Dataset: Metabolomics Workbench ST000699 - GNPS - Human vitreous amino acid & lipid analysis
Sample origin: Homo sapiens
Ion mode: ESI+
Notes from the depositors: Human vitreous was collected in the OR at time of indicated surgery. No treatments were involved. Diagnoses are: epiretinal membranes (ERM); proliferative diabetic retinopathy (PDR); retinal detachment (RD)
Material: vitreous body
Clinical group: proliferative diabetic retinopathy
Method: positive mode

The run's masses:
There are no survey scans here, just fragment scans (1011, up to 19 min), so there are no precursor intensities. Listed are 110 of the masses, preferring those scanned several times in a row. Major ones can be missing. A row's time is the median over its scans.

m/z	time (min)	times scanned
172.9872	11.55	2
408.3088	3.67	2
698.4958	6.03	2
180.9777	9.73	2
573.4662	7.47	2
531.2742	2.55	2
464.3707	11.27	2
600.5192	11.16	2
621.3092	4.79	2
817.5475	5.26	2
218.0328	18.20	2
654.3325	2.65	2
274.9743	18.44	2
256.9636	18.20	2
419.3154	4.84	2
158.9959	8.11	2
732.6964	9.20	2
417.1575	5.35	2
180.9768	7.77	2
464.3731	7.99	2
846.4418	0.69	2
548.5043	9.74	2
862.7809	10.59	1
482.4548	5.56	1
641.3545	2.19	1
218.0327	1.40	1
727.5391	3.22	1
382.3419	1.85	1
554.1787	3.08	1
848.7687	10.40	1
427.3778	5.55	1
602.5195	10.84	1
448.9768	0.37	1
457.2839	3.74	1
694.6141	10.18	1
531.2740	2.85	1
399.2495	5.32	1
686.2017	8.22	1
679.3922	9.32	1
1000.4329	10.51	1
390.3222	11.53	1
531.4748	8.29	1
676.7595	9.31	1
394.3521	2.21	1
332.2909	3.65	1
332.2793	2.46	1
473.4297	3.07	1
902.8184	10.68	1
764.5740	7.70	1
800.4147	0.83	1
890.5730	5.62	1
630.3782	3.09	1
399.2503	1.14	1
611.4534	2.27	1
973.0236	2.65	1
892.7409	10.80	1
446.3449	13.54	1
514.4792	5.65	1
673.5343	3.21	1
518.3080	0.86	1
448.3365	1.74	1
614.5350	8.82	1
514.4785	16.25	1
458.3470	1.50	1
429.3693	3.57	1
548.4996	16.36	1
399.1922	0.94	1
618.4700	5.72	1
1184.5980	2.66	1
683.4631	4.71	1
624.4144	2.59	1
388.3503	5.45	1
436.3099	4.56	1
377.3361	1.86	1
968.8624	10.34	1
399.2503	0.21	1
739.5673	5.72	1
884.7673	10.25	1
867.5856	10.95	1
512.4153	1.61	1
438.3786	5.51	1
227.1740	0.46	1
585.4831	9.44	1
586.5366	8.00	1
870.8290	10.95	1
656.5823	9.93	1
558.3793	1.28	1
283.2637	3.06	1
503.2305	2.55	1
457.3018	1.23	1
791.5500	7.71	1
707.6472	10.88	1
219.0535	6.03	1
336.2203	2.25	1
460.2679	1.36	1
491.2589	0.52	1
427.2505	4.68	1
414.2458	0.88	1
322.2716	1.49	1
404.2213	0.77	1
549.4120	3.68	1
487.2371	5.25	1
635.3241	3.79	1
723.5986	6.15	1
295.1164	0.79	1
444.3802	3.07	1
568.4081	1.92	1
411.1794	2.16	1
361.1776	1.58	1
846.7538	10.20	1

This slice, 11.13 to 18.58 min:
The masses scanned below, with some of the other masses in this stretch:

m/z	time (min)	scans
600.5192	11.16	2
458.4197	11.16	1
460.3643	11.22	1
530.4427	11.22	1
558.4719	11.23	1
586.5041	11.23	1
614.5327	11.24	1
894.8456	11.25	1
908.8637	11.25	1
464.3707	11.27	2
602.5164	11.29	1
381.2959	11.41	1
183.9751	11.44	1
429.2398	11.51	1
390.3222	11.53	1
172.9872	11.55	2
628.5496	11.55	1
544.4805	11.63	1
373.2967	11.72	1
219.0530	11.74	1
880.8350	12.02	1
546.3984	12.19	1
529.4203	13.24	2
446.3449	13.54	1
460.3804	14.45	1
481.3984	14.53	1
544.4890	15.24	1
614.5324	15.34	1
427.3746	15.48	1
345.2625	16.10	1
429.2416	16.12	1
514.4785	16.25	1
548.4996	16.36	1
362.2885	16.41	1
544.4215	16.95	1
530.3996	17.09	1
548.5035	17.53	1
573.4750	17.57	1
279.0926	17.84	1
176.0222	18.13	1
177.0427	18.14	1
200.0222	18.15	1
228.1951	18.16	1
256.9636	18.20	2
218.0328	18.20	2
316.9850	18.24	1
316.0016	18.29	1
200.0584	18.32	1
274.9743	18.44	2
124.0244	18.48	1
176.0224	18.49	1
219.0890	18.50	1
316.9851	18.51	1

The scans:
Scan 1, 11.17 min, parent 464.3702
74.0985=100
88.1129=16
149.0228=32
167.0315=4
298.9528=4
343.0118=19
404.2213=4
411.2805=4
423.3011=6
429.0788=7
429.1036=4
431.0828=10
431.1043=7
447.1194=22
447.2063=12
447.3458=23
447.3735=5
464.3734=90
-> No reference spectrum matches. No confident formula. Losses from the precursor: NH3 to 447.3458. Low-mass fragments fit 88.1129 C5H14N+.

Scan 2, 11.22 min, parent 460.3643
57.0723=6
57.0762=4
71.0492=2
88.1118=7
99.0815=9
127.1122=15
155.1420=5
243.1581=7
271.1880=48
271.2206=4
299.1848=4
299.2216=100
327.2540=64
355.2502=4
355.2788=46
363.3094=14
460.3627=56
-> Ion C25H50NO6+, likely [M+NH4]+ of C25H46O6; structure open. Class: Glycerolipids.
Annotated peaks: 99.0815: C6H11O+; 127.1122: C8H15O+; 299.2216: C17H31O4+; 327.2540: C19H35O4+; 363.3094: C20H43O5+ (loss of C5H7NO); 460.3627: C25H50NO6+ (precursor)

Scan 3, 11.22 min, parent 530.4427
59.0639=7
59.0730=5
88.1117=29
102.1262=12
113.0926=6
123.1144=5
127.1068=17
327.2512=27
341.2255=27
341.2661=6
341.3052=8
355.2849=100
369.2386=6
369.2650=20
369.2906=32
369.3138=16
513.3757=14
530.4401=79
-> Best ion formula, uncertain: C30H60NO6+.

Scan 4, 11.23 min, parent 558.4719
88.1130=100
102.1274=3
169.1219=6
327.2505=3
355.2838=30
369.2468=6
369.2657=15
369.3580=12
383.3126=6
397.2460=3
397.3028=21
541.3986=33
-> Best ion formula, uncertain: C32H64NO6+.
Annotated peaks: 169.1219: C10H17O2+; 355.2838: C21H39O4+

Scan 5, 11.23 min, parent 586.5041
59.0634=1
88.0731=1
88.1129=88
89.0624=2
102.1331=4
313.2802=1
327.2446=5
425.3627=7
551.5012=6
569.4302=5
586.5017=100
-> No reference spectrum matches. Ranked ion formulas (unconfirmed): C34H68NO6+, score 0.64. Low-mass fragments fit 88.1129 C5H14N+.

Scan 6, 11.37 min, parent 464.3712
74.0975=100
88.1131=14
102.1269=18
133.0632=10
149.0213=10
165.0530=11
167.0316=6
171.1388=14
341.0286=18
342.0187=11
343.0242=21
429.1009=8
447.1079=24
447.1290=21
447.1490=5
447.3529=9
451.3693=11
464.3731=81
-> Best ion formula, uncertain: C28H50NO4+. This scan alone may not settle the call.

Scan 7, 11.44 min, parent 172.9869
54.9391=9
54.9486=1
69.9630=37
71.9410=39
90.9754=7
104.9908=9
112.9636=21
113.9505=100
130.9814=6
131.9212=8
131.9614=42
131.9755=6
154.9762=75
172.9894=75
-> Reads as inorganic or metal-containing ion.

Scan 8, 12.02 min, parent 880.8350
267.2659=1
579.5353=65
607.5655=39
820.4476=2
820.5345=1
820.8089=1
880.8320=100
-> triacylglycerol; TG 52:0; C55H106O6; [M+NH4]+.
Annotated peaks: 579.5353: C37H71O4+; 607.5655: C39H75O4+; 880.8320: C55H110NO6+ (precursor)

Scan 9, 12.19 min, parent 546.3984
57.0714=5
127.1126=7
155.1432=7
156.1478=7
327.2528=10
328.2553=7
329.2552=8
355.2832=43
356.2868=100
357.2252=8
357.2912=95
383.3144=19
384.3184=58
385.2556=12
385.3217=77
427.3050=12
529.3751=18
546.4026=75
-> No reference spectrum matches. No confident formula. Losses from the precursor: NH3 to 529.3751. Low-mass fragments fit 127.1126 C8H15O+.

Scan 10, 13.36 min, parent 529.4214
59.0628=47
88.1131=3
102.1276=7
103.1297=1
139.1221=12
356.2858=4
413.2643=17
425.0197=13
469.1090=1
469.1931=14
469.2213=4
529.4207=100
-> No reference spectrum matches. No confident formula. Low-mass fragments fit 102.1276 C6H16N+, 88.1131 C5H14N+.

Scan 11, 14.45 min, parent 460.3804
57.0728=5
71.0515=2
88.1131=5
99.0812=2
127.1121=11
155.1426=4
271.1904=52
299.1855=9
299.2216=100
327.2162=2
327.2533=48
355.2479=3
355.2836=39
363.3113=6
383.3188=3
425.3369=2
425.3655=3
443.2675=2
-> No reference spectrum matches. No confident formula. Low-mass fragments fit 127.1121 C8H15O+, 88.1131 C5H14N+.

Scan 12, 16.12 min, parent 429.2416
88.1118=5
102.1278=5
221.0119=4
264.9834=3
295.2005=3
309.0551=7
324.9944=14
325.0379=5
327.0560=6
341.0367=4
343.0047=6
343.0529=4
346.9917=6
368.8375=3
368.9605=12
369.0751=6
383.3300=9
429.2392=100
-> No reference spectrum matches. No confident formula. Low-mass fragments fit 102.1278 C6H16N+, 88.1118 C5H14N+.

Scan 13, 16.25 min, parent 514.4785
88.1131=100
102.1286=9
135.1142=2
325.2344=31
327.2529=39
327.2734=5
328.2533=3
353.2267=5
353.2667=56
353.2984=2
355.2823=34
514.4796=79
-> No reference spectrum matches. No confident formula. Low-mass fragments fit 102.1286 C6H16N+, 88.1131 C5H14N+.

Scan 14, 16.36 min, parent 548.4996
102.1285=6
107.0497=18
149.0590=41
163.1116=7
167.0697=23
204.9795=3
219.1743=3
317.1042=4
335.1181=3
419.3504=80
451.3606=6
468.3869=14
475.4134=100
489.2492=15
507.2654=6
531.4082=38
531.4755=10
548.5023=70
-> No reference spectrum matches. No confident formula. Losses from the precursor: NH3 to 531.4755. Low-mass fragments fit 107.0497 C7H7O+, 102.1285 C6H16N+.

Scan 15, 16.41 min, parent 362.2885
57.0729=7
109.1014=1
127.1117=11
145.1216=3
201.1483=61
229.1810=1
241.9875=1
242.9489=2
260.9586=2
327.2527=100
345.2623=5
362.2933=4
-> Ion C19H40NO5+, likely [M+NH4]+ of C19H36O5; structure open. Class: Glycerolipids.
Annotated peaks: 127.1117: C8H15O+; 201.1483: C11H21O3+; 327.2527: C19H35O4+ (loss of H2O + NH3); 362.2933: C19H40NO5+ (precursor)

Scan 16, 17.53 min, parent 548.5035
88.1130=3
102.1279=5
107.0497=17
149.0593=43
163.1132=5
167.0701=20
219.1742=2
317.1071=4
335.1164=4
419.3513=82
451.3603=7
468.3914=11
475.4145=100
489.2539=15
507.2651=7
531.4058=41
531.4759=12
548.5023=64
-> [M+NH4]+ of C35H62O3; probably Irganox 1076, CCCCCCCCCCCCCCCCCCOC(=O)CCc1cc(C(C)(C)C)c(O)c(C(C)(C)C)c1 or a near isomer. Class: Fatty Acyls.
Structure candidates for C35H62O3 [M+NH4]+, most likely first: Irganox 1076, CCCCCCCCCCCCCCCCCCOC(=O)CCc1cc(C(C)(C)C)c(O)c(C(C)(C)C)c1, p=0.27; octadecyl 3-(2,3-ditert-butyl-4-hydroxyphenyl)propanoate, CCCCCCCCCCCCCCCCCCOC(=O)CCc1ccc(O)c(C(C)(C)C)c1C(C)(C)C, p=0.06; CC(C)CCCCCCCCCCCCCCCOC(=O)CCc1cc(C(C)(C)C)c(O)c(C(C)(C)C)c1, p=0.05; octadecyl 3-(2,6-ditert-butyl-4-hydroxyphenyl)propanoate, CCCCCCCCCCCCCCCCCCOC(=O)CCc1c(C(C)(C)C)cc(O)cc1C(C)(C)C, p=0.05; octadecyl 3-(2,5-ditert-butyl-4-hydroxyphenyl)propanoate, CCCCCCCCCCCCCCCCCCOC(=O)CCc1cc(C(C)(C)C)c(O)cc1C(C)(C)C, p=0.04; something else, p=0.53
Annotated peaks: 107.0497: C7H7O+; 149.0593: C9H9O2+; 167.0701: C9H11O3+; 419.3513: C27H47O3+; 475.4145: C31H55O3+ (loss of C4H11N); 531.4759: C35H63O3+ (loss of NH3); 548.5023: C35H66NO3+ (precursor)

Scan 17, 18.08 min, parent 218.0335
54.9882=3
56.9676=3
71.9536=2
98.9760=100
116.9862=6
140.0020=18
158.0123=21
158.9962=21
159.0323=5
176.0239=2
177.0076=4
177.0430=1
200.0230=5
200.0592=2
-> Reads as calcium adduct ion (CaC6H12NO5+).

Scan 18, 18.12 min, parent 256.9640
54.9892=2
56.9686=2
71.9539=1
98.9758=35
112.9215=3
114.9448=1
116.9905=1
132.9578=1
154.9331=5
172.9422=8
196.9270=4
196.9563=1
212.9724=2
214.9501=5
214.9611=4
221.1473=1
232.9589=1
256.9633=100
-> Reads as inorganic or metal-containing ion.

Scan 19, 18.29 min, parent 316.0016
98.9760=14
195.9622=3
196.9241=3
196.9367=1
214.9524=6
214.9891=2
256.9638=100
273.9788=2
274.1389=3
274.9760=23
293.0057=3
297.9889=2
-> Reads as inorganic or metal-containing ion.

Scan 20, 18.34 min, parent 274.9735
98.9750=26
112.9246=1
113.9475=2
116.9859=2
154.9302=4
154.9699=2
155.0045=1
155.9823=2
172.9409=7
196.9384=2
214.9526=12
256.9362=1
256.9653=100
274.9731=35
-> Reads as inorganic or metal-containing ion.

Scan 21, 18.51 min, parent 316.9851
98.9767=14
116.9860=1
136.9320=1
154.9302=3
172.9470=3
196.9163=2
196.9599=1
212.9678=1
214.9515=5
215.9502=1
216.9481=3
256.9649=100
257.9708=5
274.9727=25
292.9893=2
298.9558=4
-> Reads as inorganic or metal-containing ion.

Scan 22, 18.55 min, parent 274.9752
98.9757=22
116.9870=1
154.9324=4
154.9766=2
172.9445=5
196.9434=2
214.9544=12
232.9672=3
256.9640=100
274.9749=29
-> Reads as inorganic or metal-containing ion.

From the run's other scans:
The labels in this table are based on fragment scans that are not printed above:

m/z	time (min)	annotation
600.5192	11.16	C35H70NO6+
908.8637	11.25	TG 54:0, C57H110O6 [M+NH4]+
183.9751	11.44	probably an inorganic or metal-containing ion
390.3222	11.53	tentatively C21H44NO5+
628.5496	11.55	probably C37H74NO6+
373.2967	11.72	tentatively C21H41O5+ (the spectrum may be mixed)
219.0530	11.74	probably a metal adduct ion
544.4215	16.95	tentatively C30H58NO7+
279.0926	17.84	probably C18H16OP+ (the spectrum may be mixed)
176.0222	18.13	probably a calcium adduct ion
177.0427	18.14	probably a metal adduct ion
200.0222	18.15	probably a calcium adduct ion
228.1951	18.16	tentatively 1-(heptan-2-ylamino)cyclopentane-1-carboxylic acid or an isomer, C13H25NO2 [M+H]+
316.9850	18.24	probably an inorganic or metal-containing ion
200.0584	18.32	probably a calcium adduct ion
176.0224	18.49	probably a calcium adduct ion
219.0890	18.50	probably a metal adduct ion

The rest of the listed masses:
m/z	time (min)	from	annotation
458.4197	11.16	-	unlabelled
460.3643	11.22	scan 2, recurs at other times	probably C25H46O6 [M+NH4]+ (perhaps background, or a peak's tail)
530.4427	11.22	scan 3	tentatively C30H60NO6+
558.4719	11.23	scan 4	tentatively C32H64NO6+
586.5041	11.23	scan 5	unlabelled
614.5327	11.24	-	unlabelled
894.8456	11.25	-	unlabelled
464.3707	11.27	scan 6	tentatively C28H50NO4+
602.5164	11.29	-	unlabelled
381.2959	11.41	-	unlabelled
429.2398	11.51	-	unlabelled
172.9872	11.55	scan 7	probably an inorganic or metal-containing ion
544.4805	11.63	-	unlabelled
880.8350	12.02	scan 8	TG 52:0, C55H106O6 [M+NH4]+
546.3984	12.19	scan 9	unlabelled
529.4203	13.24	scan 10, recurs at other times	unlabelled (perhaps background, or a peak's tail)
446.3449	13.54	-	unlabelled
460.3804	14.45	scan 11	unlabelled
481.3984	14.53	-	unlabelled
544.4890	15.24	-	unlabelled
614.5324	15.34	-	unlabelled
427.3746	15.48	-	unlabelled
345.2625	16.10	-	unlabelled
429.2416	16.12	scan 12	unlabelled
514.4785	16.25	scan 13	unlabelled
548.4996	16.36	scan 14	unlabelled
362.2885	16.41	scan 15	probably C19H36O5 [M+NH4]+
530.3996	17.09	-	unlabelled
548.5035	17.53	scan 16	likely Irganox 1076 or an isomer, C35H62O3 [M+NH4]+, usually a lab contaminant
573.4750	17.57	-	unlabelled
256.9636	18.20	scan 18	probably an inorganic or metal-containing ion
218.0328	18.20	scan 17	probably a calcium adduct ion
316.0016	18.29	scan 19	probably an inorganic or metal-containing ion
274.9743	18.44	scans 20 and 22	probably an inorganic or metal-containing ion
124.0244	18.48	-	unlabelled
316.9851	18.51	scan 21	probably an inorganic or metal-containing ion